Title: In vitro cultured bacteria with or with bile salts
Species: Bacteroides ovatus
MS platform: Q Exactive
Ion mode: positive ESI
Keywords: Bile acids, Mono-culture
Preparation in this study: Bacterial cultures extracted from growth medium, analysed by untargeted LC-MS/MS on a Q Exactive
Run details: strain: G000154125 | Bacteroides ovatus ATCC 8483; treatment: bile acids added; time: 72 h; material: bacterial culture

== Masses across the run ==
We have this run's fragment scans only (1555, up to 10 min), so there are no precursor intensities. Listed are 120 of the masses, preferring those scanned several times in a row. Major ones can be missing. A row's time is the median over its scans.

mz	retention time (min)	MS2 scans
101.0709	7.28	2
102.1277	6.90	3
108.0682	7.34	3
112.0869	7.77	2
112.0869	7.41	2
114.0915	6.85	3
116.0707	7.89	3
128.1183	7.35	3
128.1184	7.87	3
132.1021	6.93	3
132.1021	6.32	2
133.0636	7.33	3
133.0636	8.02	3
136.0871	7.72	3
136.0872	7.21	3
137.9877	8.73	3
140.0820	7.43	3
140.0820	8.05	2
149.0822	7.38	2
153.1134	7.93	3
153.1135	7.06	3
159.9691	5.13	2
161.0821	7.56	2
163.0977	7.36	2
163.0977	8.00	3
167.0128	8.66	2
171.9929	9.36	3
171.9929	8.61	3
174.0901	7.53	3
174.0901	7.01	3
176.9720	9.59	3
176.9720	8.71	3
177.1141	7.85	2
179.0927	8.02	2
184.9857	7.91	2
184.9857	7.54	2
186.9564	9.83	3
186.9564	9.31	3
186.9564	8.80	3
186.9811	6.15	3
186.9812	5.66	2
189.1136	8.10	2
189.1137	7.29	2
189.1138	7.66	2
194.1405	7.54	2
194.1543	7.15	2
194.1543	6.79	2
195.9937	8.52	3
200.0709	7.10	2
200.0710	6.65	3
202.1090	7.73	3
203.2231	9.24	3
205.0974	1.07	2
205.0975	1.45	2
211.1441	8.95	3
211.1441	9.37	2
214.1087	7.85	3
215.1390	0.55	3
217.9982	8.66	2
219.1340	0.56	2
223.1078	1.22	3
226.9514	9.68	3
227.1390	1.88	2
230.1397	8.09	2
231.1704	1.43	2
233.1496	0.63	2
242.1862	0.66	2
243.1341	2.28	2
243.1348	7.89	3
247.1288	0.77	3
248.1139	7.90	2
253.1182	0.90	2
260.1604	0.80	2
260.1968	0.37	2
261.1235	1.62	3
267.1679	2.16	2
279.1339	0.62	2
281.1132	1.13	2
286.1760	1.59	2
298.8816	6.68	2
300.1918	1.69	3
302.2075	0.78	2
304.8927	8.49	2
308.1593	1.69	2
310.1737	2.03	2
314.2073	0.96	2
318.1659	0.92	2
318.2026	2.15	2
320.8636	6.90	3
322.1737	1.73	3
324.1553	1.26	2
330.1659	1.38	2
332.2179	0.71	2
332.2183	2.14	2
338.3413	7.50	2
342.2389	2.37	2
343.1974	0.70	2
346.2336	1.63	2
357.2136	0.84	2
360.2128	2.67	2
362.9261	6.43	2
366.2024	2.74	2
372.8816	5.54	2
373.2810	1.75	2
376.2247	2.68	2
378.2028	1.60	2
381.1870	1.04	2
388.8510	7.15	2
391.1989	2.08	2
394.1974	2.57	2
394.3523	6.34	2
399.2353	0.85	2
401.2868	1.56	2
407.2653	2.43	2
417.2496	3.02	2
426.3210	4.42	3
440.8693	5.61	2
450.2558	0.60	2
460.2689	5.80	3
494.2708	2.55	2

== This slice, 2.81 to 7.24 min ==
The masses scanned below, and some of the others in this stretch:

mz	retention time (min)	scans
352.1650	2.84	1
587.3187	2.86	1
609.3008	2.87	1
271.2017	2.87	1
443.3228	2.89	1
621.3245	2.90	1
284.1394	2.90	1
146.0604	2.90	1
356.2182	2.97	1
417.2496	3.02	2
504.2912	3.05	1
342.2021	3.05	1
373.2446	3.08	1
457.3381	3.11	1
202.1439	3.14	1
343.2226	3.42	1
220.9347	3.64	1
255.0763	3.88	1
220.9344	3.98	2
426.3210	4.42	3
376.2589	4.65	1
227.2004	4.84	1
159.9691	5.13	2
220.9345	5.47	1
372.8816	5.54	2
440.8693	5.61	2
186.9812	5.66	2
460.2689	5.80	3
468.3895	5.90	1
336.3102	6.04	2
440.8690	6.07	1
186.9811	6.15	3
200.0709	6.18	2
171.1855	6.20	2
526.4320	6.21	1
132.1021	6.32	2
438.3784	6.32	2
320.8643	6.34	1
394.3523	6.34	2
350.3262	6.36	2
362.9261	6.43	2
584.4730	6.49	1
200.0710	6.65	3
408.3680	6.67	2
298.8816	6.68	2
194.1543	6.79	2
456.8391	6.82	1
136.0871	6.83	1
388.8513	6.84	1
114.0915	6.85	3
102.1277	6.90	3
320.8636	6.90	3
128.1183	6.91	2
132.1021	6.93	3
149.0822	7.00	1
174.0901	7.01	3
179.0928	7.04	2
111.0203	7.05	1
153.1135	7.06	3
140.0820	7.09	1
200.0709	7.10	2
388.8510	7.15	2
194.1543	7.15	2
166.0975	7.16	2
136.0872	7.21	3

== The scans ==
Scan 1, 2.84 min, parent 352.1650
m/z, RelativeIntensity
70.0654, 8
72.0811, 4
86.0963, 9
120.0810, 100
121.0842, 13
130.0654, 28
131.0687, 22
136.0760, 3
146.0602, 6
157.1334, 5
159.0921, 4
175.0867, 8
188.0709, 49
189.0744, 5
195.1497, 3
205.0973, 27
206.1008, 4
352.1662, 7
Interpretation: Neutral formula C20H21N3O3 ([M+H]+); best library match H-phe-trp-oh, SMILES NC(Cc1ccccc1)C(=O)NC(Cc1c[nH]c2ccccc12)C(=O)O.
Annotated peaks: m/z 70.0654 C4H8N+; m/z 72.0811 C4H10N+; m/z 86.0963 C5H12N+; m/z 120.0810 C8H10N+ phenylalanine immonium; m/z 130.0654 C9H8N+ indolylmethyl (quinolinium); m/z 146.0602 C9H8NO+; m/z 159.0921 C10H11N2+ tryptophan immonium; m/z 175.0867 C10H11N2O+; m/z 188.0709 C11H10NO2+; m/z 205.0973 C11H13N2O2+; m/z 352.1662 precursor

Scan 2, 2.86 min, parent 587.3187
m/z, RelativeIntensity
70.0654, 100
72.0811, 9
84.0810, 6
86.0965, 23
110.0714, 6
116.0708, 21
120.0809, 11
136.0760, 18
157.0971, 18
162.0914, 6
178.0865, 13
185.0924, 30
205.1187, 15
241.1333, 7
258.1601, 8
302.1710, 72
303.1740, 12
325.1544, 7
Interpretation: C29H43N6O7+; most likely C29H42N6O7 as [M+H]+. No structure assigned. (p = 0.95).
Annotated peaks: m/z 70.0654 C4H8N+; m/z 72.0811 C4H10N+; m/z 84.0810 C5H10N+; m/z 86.0965 C5H12N+; m/z 110.0714 C5H8N3+; m/z 116.0708 C5H10NO2+; m/z 120.0809 C8H10N+; m/z 136.0760 C8H10NO+; m/z 157.0971 C7H13N2O2+; m/z 162.0914 C10H12NO+; m/z 178.0865 C10H12NO2+; m/z 185.0924 C8H13N2O3+; m/z 205.1187 C8H17N2O4+; m/z 241.1333 C15H17N2O+; m/z 258.1601 C15H20N3O+; m/z 302.1710 C13H24N3O5+; m/z 325.1544 C19H21N2O3+
Candidates for C29H42N6O7 [M+H]+, with the chance of each: CC(C)C(N)C(=O)NC(Cc1c[nH]c2ccccc12)C(=O)N1CCCC1C(=O)NC(CO)C(=O)NC(C(=O)O)C(C)C (in silico) (0.08); CC(C)C(NC(=O)C(CO)NC(=O)C1CCCN1C(=O)C(NC(=O)C(N)Cc1c[nH]c2ccccc12)C(C)C)C(=O)O (in silico) (0.03); something else (0.89)

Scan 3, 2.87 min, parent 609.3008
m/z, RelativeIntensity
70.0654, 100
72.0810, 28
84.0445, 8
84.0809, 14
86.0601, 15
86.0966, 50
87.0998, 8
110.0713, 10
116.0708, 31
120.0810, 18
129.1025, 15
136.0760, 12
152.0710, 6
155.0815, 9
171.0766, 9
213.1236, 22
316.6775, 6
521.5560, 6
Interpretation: Appears at about the same time as scan 2, and the two masses fit one molecule, C29H42N6O7, as [M+H]+ there and [M+Na]+ here. The ion is then C29H42N6NaO7+.
Annotated peaks: m/z 70.0654 C4H8N+; m/z 72.0810 C4H10N+; m/z 84.0445 C4H6NO+; m/z 84.0809 C5H10N+; m/z 86.0601 C4H8NO+; m/z 86.0966 C5H12N+; m/z 110.0713 C5H8N3+; m/z 116.0708 C5H10NO2+; m/z 120.0810 C8H10N+; m/z 129.1025 C6H13N2O+; m/z 136.0760 C8H10NO+; m/z 152.0710 C8H10NO2+; m/z 155.0815 C7H11N2O2+; m/z 171.0766 C7H11N2O3+; m/z 213.1236 C10H17N2O3+

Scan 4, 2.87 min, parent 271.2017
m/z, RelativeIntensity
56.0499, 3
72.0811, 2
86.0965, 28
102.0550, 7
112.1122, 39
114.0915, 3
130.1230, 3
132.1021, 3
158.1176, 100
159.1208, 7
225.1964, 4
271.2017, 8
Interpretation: Level 3: related to the [M+H]+ ion of H-Ile-Pro-OH, CCC(C)C(N)C(=O)N1CCCC1C(=O)O, with +C3H6 (+42.0470 Da). 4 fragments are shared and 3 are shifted. So [M+H]+ of C14H26N2O3. The link is tentative.
Annotated peaks: m/z 72.0811 C4H10N+; m/z 86.0965 C5H12N+; m/z 112.1122 C7H14N+; m/z 158.1176 C8H16NO2+; m/z 271.2017 precursor

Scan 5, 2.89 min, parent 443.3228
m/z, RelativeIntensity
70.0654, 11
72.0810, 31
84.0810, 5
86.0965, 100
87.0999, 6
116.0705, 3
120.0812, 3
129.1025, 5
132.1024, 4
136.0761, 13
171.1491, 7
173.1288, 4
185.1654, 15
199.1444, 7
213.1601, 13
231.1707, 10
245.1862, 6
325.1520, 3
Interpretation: C22H43N4O5+; most likely C22H42N4O5 as [M+H]+. No structure assigned. (p = 0.98). Class: Polypeptides.
Annotated peaks: m/z 70.0654 C4H8N+; m/z 72.0810 C4H10N+; m/z 84.0810 C5H10N+; m/z 86.0965 C5H12N+; m/z 129.1025 C6H13N2O+; m/z 132.1024 C6H14NO2+; m/z 136.0761 C8H10NO+; m/z 171.1491 C9H19N2O+; m/z 185.1654 C10H21N2O+; m/z 199.1444 C10H19N2O2+; m/z 213.1601 C11H21N2O2+; m/z 231.1707 C11H23N2O3+; m/z 245.1862 C12H25N2O3+

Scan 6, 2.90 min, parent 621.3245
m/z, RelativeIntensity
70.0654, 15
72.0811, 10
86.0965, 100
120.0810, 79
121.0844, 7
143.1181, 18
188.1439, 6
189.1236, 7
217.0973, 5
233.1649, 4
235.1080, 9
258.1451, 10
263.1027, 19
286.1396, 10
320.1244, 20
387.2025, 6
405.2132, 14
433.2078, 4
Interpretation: C29H45N6O9+; most likely C29H44N6O9 as [M+H]+. No structure assigned. (p = 0.98).
Annotated peaks: m/z 70.0654 C4H8N+; m/z 72.0811 C4H10N+; m/z 86.0965 C5H12N+; m/z 120.0810 C8H10N+; m/z 143.1181 C7H15N2O+; m/z 188.1439 C13H18N+; m/z 189.1236 C8H17N2O3+; m/z 217.0973 C12H13N2O2+; m/z 233.1649 C14H21N2O+; m/z 235.1080 C12H15N2O3+; m/z 258.1451 C11H20N3O4+; m/z 263.1027 C13H15N2O4+; m/z 286.1396 C12H20N3O5+; m/z 320.1244 C15H18N3O5+; m/z 433.2078 C21H29N4O6+

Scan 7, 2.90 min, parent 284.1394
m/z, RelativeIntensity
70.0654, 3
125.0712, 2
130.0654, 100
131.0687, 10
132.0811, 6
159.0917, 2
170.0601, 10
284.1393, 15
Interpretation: C16H17N3O2, seen as [M+H]+. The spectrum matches cyclo(L-Trp-L-Pro), O=C1NC(Cc2c[nH]c3ccccc23)C(=O)N2CCCC12 (MSI level 2).
Annotated peaks: m/z 125.0712 C6H9N2O+; m/z 130.0654 C9H8N+ indolylmethyl (quinolinium); m/z 132.0811 C9H10N+; m/z 159.0917 C10H11N2+ tryptophan immonium; m/z 170.0601 C11H8NO+; m/z 284.1393 precursor

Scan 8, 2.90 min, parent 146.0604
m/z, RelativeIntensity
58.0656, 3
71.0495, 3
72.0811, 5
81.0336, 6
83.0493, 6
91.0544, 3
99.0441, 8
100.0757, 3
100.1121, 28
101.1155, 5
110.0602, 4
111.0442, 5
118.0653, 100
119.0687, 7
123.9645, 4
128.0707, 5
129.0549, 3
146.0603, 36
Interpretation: The ion is C9H8NO+. (p = 1.00). Class: Indoles and derivatives.
Annotated peaks: m/z 81.0336 C5H5O+; m/z 118.0653 C8H8N+; m/z 146.0603 precursor

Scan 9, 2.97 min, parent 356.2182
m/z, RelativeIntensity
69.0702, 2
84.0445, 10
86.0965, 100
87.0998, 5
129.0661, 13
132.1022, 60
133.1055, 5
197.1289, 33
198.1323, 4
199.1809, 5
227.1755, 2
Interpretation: The ion is C17H30N3O5+. (p = 1.00).
Annotated peaks: m/z 84.0445 C4H6NO+; m/z 86.0965 C5H12N+; m/z 129.0661 C5H9N2O2+; m/z 132.1022 C6H14NO2+; m/z 197.1289 C10H17N2O2+; m/z 199.1809 C11H23N2O+

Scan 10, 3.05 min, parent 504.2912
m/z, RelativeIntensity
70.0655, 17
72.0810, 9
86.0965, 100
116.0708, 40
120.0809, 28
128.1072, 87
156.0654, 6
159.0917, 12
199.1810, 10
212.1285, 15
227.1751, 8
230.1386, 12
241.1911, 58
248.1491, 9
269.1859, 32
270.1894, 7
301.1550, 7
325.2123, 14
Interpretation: C23H42N3O9+; most likely C23H41N3O9 as [M+H]+. No structure assigned. (p = 0.93).
Annotated peaks: m/z 70.0655 C4H8N+; m/z 72.0810 C4H10N+; m/z 86.0965 C5H12N+; m/z 116.0708 C5H10NO2+; m/z 120.0809 C8H10N+; m/z 128.1072 C7H14NO+; m/z 156.0654 C7H10NO3+; m/z 159.0917 C10H11N2+; m/z 199.1810 C11H23N2O+; m/z 212.1285 C11H18NO3+; m/z 227.1751 C12H23N2O2+; m/z 230.1386 C11H20NO4+; m/z 241.1911 C13H25N2O2+; m/z 248.1491 C11H22NO5+; m/z 269.1859 C14H25N2O3+; m/z 325.2123 C17H29N2O4+

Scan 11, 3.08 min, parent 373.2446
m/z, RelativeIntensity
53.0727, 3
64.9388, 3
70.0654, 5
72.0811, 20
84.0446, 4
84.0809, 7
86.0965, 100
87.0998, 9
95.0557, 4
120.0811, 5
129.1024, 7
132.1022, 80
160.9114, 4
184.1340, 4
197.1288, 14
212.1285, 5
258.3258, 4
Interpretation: C17H33N4O5+; most likely C17H32N4O5 as [M+H]+. No structure assigned. (p = 0.93).
Annotated peaks: m/z 70.0654 C4H8N+; m/z 72.0811 C4H10N+; m/z 84.0446 C4H6NO+; m/z 84.0809 C5H10N+; m/z 86.0965 C5H12N+; m/z 120.0811 C8H10N+; m/z 129.1024 C6H13N2O+; m/z 132.1022 C6H14NO2+; m/z 184.1340 C10H18NO2+; m/z 197.1288 C10H17N2O2+; m/z 212.1285 C11H18NO3+

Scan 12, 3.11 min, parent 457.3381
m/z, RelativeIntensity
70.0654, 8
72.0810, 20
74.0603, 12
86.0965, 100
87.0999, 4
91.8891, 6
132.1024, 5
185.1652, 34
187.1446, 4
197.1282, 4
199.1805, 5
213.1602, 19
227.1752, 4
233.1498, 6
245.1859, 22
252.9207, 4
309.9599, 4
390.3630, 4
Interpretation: C23H45N4O5+; most likely C23H44N4O5 as [M+H]+. No structure assigned. (p = 0.96).
Annotated peaks: m/z 70.0654 C4H8N+; m/z 72.0810 C4H10N+; m/z 74.0603 C3H8NO+; m/z 86.0965 C5H12N+; m/z 132.1024 C6H14NO2+; m/z 185.1652 C10H21N2O+; m/z 199.1805 C11H23N2O+; m/z 213.1602 C11H21N2O2+; m/z 227.1752 C12H23N2O2+; m/z 233.1498 C10H21N2O4+; m/z 245.1859 C12H25N2O3+

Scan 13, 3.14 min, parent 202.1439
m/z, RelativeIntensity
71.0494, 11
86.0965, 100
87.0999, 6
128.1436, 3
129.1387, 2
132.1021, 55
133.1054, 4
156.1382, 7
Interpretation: C10H20NO3+; most likely C10H19NO3 as [M+H]+. No structure assigned. (p = 1.00).
Annotated peaks: m/z 71.0494 C4H7O+; m/z 86.0965 C5H12N+; m/z 132.1021 C6H14NO2+; m/z 156.1382 C9H18NO+

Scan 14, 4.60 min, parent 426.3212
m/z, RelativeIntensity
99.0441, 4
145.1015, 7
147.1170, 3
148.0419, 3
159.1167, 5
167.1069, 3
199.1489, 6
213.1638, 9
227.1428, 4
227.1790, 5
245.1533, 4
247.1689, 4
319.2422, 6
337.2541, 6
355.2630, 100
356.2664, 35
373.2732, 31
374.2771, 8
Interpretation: [M+NH4]+ of C24H40O5: cholic acid, CC(CCC(=O)O)C1CCC2C3C(O)CC4CC(O)CCC4(C)C3CC(O)C12C, or an isomer much like it. (p = 0.97).
Annotated peaks: m/z 145.1015 C11H13+; m/z 159.1167 C12H15+; m/z 199.1489 C15H19+; m/z 213.1638 C16H21+; m/z 227.1428 C16H19O+; m/z 227.1790 C17H23+; m/z 337.2541 C24H33O+; m/z 355.2630 C24H35O2+; m/z 373.2732 C24H37O3+
Candidates for C24H40O5 [M+NH4]+, with the chance of each: cholic acid, CC(CCC(=O)O)C1CCC2C3C(O)CC4CC(O)CCC4(C)C3CC(O)C12C (0.44); Muricholic acid, CC(CCC(=O)O)C1CCC2C3C(O)C(O)C4CC(O)CCC4(C)C3CCC12C (0.10); CC(CCC(=O)O)C1C(O)CC2C3C(O)CC4CCCCC4(C)C3CC(O)C21C (0.07); CC(CCC(=O)O)C1CC(O)C2C3CCC4CC(O)CCC4(C)C3C(O)CC12C (0.05); 1,3,12-Trihydroxycholan-24-oic acid, CC(CCC(=O)O)C1CCC2C3CCC4CC(O)CC(O)C4(C)C3CC(O)C12C (0.04); something else (0.30)

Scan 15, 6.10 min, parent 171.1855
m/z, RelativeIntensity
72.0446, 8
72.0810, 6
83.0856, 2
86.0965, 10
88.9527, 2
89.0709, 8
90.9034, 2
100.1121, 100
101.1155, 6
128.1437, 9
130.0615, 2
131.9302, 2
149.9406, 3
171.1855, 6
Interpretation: C10H23N2+; most likely C10H22N2 as [M+H]+. No structure assigned. (p = 0.90).
Annotated peaks: m/z 72.0810 C4H10N+; m/z 86.0965 C5H12N+; m/z 100.1121 C6H14N+; m/z 128.1437 C8H18N+; m/z 171.1855 precursor

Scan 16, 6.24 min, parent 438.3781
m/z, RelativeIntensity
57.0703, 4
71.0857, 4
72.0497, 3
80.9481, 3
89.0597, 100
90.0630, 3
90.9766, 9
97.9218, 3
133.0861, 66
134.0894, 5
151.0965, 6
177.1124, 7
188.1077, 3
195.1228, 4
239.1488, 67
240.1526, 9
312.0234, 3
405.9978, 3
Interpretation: C23H52NO6+; most likely C23H48O6 as [M+NH4]+. No structure assigned. (p = 0.90).
Annotated peaks: m/z 57.0703 C4H9+; m/z 71.0857 C5H11+; m/z 151.0965 C6H15O4+; m/z 195.1228 C8H19O5+; m/z 239.1488 C10H23O6+
Candidates for C23H48O6 [M+NH4]+, with the chance of each: 2-[2-[2-[2-(2-tridecoxyethoxy)ethoxy]ethoxy]ethoxy]ethanol, CCCCCCCCCCCCCOCCOCCOCCOCCOCCO (0.13); CCCCCCCCCCCC(C)OCCOCCOCCOCCOCCO (in silico) (0.08); CCCCCCCC(CCCCC)OCCOCCOCCOCCOCCO (0.03); something else (0.76)

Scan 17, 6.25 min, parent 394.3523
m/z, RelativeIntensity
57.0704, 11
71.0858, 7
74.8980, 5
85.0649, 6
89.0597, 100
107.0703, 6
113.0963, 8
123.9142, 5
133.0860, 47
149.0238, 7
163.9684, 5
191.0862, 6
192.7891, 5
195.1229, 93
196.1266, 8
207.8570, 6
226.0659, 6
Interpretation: C21H48NO5+; most likely C21H44O5 as [M+NH4]+. No structure assigned. (p = 0.95).
Annotated peaks: m/z 57.0704 C4H9+; m/z 71.0858 C5H11+; m/z 85.0649 C5H9O+; m/z 107.0703 C4H11O3+; m/z 113.0963 C7H13O+; m/z 195.1229 C8H19O5+
Candidates for C21H44O5 [M+NH4]+, with the chance of each: 2-[2-[2-(2-tridecoxyethoxy)ethoxy]ethoxy]ethanol, CCCCCCCCCCCCCOCCOCCOCCOCCO (0.13); 2-[2-[2-(2-tridecan-7-yloxyethoxy)ethoxy]ethoxy]ethanol, CCCCCCC(CCCCCC)OCCOCCOCCOCCO (0.06); CCCCCCCCCCCC(C)OCCOCCOCCOCCO (in silico) (0.04); something else (0.77)

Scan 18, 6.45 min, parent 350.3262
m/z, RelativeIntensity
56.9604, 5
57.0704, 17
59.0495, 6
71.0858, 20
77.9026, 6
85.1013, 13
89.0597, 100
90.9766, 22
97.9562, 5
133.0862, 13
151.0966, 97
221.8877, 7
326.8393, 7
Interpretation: C19H44NO4+; most likely C19H40O4 as [M+NH4]+. No structure assigned. (p = 0.93).
Annotated peaks: m/z 57.0704 C4H9+; m/z 59.0495 C3H7O+; m/z 71.0858 C5H11+; m/z 85.1013 C6H13+; m/z 151.0966 C6H15O4+
Candidates for C19H40O4 [M+NH4]+, with the chance of each: 2-[2-(2-tridecoxyethoxy)ethoxy]ethanol, CCCCCCCCCCCCCOCCOCCOCCO (0.50); 2-[2-(2-tridecan-2-yloxyethoxy)ethoxy]ethanol, CCCCCCCCCCCC(C)OCCOCCOCCO (0.09); something else (0.41)

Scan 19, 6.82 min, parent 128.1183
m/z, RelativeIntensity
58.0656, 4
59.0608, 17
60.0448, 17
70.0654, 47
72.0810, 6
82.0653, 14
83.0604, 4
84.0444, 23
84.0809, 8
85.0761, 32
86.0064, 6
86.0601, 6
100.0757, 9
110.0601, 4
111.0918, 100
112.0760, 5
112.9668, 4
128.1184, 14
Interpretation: C6H14N3+; most likely C6H13N3 as [M+H]+. No structure assigned. (p = 0.78).
Annotated peaks: m/z 58.0656 C3H8N+; m/z 59.0608 C2H7N2+; m/z 70.0654 C4H8N+; m/z 72.0810 C4H10N+; m/z 82.0653 C5H8N+; m/z 83.0604 C4H7N2+; m/z 84.0809 C5H10N+; m/z 85.0761 C4H9N2+; m/z 111.0918 C6H11N2+; m/z 128.1184 precursor

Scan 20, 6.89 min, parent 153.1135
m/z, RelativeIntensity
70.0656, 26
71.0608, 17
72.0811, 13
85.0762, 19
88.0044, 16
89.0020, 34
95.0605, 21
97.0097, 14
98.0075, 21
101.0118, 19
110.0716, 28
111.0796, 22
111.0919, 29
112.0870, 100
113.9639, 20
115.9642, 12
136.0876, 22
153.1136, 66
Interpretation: The ion is C7H13N4+. (p = 1.00).
Annotated peaks: m/z 70.0656 C4H8N+; m/z 71.0608 C3H7N2+; m/z 72.0811 C4H10N+; m/z 85.0762 C4H9N2+; m/z 95.0605 C5H7N2+; m/z 110.0716 C5H8N3+; m/z 111.0919 C6H11N2+; m/z 112.0870 C5H10N3+; m/z 136.0876 C7H10N3+; m/z 153.1136 precursor

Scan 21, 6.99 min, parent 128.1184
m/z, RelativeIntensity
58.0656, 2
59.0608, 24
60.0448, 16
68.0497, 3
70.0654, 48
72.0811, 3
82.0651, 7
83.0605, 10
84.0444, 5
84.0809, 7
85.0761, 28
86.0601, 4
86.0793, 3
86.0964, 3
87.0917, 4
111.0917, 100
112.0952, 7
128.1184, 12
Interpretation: The ion is C6H14N3+. (p = 1.00).
Annotated peaks: m/z 59.0608 C2H7N2+; m/z 70.0654 C4H8N+; m/z 82.0651 C5H8N+; m/z 83.0605 C4H7N2+; m/z 84.0809 C5H10N+; m/z 85.0761 C4H9N2+; m/z 87.0917 C4H11N2+; m/z 111.0917 C6H11N2+; m/z 128.1184 precursor
Candidates for C6H13N3 [M+H]+, with the chance of each: 2-(2-methyl-4,5-dihydroimidazol-1-yl)ethanamine, CC1=NCCN1CCN (0.10); something else (0.90)

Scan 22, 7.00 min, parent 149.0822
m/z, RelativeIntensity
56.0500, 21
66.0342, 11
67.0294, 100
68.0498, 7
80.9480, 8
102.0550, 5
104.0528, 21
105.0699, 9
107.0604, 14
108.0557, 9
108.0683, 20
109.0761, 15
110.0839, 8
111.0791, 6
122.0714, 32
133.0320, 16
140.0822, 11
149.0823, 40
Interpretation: The ion is C7H9N4+. (p = 0.99).
Annotated peaks: m/z 56.0500 C3H6N+; m/z 66.0342 C4H4N+; m/z 67.0294 C3H3N2+; m/z 68.0498 C4H6N+; m/z 107.0604 C6H7N2+; m/z 108.0557 C5H6N3+; m/z 108.0683 C6H8N2+•; m/z 109.0761 C6H9N2+; m/z 122.0714 C6H8N3+; m/z 149.0823 precursor
Candidates for C7H8N4 [M+H]+, with the chance of each: (2,6-dimethylpyrimidin-4-yl)cyanamide, Cc1cc(NC#N)nc(C)n1 (0.24); (4,6-Dimethylpyrimidin-2-yl)cyanamide, Cc1cc(C)nc(NC#N)n1 (0.12); 5,7-dimethyl-[1,2,4]triazolo[1,5-a]pyrimidine, Cc1cc(C)n2ncnc2n1 (0.05); something else (0.59)

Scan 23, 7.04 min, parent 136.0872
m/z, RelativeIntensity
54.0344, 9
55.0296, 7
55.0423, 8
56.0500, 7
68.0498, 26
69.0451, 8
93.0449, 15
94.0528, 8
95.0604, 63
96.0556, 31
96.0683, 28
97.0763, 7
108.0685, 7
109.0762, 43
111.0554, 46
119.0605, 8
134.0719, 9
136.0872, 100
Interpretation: The ion is C7H10N3+. (p = 0.94).
Annotated peaks: m/z 54.0344 C3H4N+; m/z 55.0296 C2H3N2+; m/z 56.0500 C3H6N+; m/z 68.0498 C4H6N+; m/z 69.0451 C3H5N2+; m/z 93.0449 C5H5N2+; m/z 94.0528 C5H6N2+•; m/z 95.0604 C5H7N2+; m/z 96.0556 C4H6N3+; m/z 97.0763 C5H9N2+; m/z 108.0685 C6H8N2+•; m/z 109.0762 C6H9N2+; m/z 119.0605 C7H7N2+; m/z 136.0872 precursor

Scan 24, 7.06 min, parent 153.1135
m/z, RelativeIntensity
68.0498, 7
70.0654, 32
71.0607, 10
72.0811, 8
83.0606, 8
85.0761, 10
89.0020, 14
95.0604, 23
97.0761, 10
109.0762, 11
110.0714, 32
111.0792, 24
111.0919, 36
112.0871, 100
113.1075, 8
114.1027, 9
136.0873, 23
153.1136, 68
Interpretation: The ion is C7H13N4+. (p = 1.00).
Annotated peaks: m/z 68.0498 C4H6N+; m/z 70.0654 C4H8N+; m/z 71.0607 C3H7N2+; m/z 72.0811 C4H10N+; m/z 83.0606 C4H7N2+; m/z 85.0761 C4H9N2+; m/z 95.0604 C5H7N2+; m/z 97.0761 C5H9N2+; m/z 109.0762 C6H9N2+; m/z 110.0714 C5H8N3+; m/z 111.0919 C6H11N2+; m/z 112.0871 C5H10N3+; m/z 113.1075 C6H13N2+; m/z 114.1027 C5H12N3+; m/z 136.0873 C7H10N3+; m/z 153.1136 precursor

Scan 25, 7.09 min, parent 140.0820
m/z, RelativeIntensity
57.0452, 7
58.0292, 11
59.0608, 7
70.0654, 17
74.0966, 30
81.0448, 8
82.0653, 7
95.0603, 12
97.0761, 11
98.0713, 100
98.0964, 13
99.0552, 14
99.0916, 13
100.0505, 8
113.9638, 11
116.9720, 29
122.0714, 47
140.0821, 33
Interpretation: C6H10N3O+; most likely C6H9N3O as [M+H]+. No structure assigned. (p = 0.91).
Annotated peaks: m/z 57.0452 C2H5N2+; m/z 58.0292 C2H4NO+; m/z 59.0608 C2H7N2+; m/z 70.0654 C4H8N+; m/z 81.0448 C4H5N2+; m/z 82.0653 C5H8N+; m/z 95.0603 C5H7N2+; m/z 97.0761 C5H9N2+; m/z 98.0713 C4H8N3+; m/z 99.0552 C4H7N2O+; m/z 100.0505 C3H6N3O+; m/z 122.0714 C6H8N3+; m/z 140.0821 precursor

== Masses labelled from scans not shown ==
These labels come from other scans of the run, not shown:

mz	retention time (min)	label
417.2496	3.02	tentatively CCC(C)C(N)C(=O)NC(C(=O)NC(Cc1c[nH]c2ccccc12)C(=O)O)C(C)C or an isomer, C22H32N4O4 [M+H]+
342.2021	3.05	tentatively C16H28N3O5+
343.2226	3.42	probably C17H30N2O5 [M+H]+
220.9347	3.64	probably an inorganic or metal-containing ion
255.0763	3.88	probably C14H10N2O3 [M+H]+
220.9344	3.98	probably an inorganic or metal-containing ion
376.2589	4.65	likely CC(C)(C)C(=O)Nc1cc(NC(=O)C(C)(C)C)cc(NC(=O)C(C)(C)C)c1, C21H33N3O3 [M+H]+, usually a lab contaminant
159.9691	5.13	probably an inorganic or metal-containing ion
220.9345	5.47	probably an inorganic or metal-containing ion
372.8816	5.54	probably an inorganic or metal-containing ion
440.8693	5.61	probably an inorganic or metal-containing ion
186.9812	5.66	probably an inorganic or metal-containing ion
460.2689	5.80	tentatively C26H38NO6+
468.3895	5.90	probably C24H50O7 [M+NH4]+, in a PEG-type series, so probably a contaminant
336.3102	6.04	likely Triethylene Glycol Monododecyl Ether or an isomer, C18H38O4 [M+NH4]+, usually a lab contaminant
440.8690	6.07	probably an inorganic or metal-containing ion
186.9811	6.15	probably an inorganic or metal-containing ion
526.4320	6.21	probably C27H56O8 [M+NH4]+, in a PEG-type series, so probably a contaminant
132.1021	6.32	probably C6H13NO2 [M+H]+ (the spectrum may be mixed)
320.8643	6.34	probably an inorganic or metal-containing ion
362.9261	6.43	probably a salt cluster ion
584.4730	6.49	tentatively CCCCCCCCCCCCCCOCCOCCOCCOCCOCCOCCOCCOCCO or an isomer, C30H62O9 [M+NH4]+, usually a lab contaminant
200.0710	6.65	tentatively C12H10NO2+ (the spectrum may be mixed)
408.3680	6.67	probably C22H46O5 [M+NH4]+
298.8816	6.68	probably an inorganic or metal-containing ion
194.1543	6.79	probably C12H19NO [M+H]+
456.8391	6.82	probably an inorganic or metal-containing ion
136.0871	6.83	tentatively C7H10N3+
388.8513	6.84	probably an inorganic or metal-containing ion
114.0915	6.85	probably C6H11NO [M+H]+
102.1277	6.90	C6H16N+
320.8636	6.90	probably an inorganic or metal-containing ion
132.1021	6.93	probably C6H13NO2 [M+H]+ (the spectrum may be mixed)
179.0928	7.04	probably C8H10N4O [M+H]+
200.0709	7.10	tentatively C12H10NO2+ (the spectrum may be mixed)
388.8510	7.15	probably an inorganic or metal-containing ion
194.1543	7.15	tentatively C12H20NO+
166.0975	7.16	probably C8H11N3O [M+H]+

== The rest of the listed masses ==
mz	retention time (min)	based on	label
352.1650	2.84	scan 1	putatively H-phe-trp-oh, C20H21N3O3 [M+H]+
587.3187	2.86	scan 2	probably C29H42N6O7 [M+H]+
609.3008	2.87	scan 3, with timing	probably [M+Na]+ of the molecule that gives 587.3187 (C29H42N6O7)
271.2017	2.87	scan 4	probably C14H26N2O3 [M+H]+
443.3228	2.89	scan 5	probably C22H42N4O5 [M+H]+
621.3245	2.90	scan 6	probably C29H44N6O9 [M+H]+
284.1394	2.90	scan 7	putatively cyclo(L-Trp-L-Pro), C16H17N3O2 [M+H]+
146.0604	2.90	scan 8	C9H8NO+
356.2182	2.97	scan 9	C17H30N3O5+
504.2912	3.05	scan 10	probably C23H41N3O9 [M+H]+
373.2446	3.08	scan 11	probably C17H32N4O5 [M+H]+
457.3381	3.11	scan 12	probably C23H44N4O5 [M+H]+
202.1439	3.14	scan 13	probably C10H19NO3 [M+H]+
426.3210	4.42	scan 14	cholic acid or an isomer, C24H40O5 [M+NH4]+
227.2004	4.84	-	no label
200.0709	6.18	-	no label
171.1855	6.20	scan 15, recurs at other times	probably C10H22N2 [M+H]+ (perhaps background, or a peak's tail)
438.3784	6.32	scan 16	probably C23H48O6 [M+NH4]+, in a PEG-type series, so probably a contaminant
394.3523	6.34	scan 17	probably C21H44O5 [M+NH4]+, in a PEG-type series, so probably a contaminant
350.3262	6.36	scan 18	probably C19H40O4 [M+NH4]+, in a PEG-type series, so probably a contaminant
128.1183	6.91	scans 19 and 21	probably C6H13N3 [M+H]+
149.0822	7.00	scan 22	C7H9N4+
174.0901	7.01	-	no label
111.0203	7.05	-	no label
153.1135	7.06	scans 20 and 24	C7H13N4+
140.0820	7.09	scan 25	probably C6H9N3O [M+H]+
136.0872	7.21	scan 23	C7H10N3+

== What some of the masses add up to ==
- At 2.86 min, 2 masses probably come from one molecule, C29H42N6O7: 587.3187 [M+H]+ and 609.3008 [M+Na]+.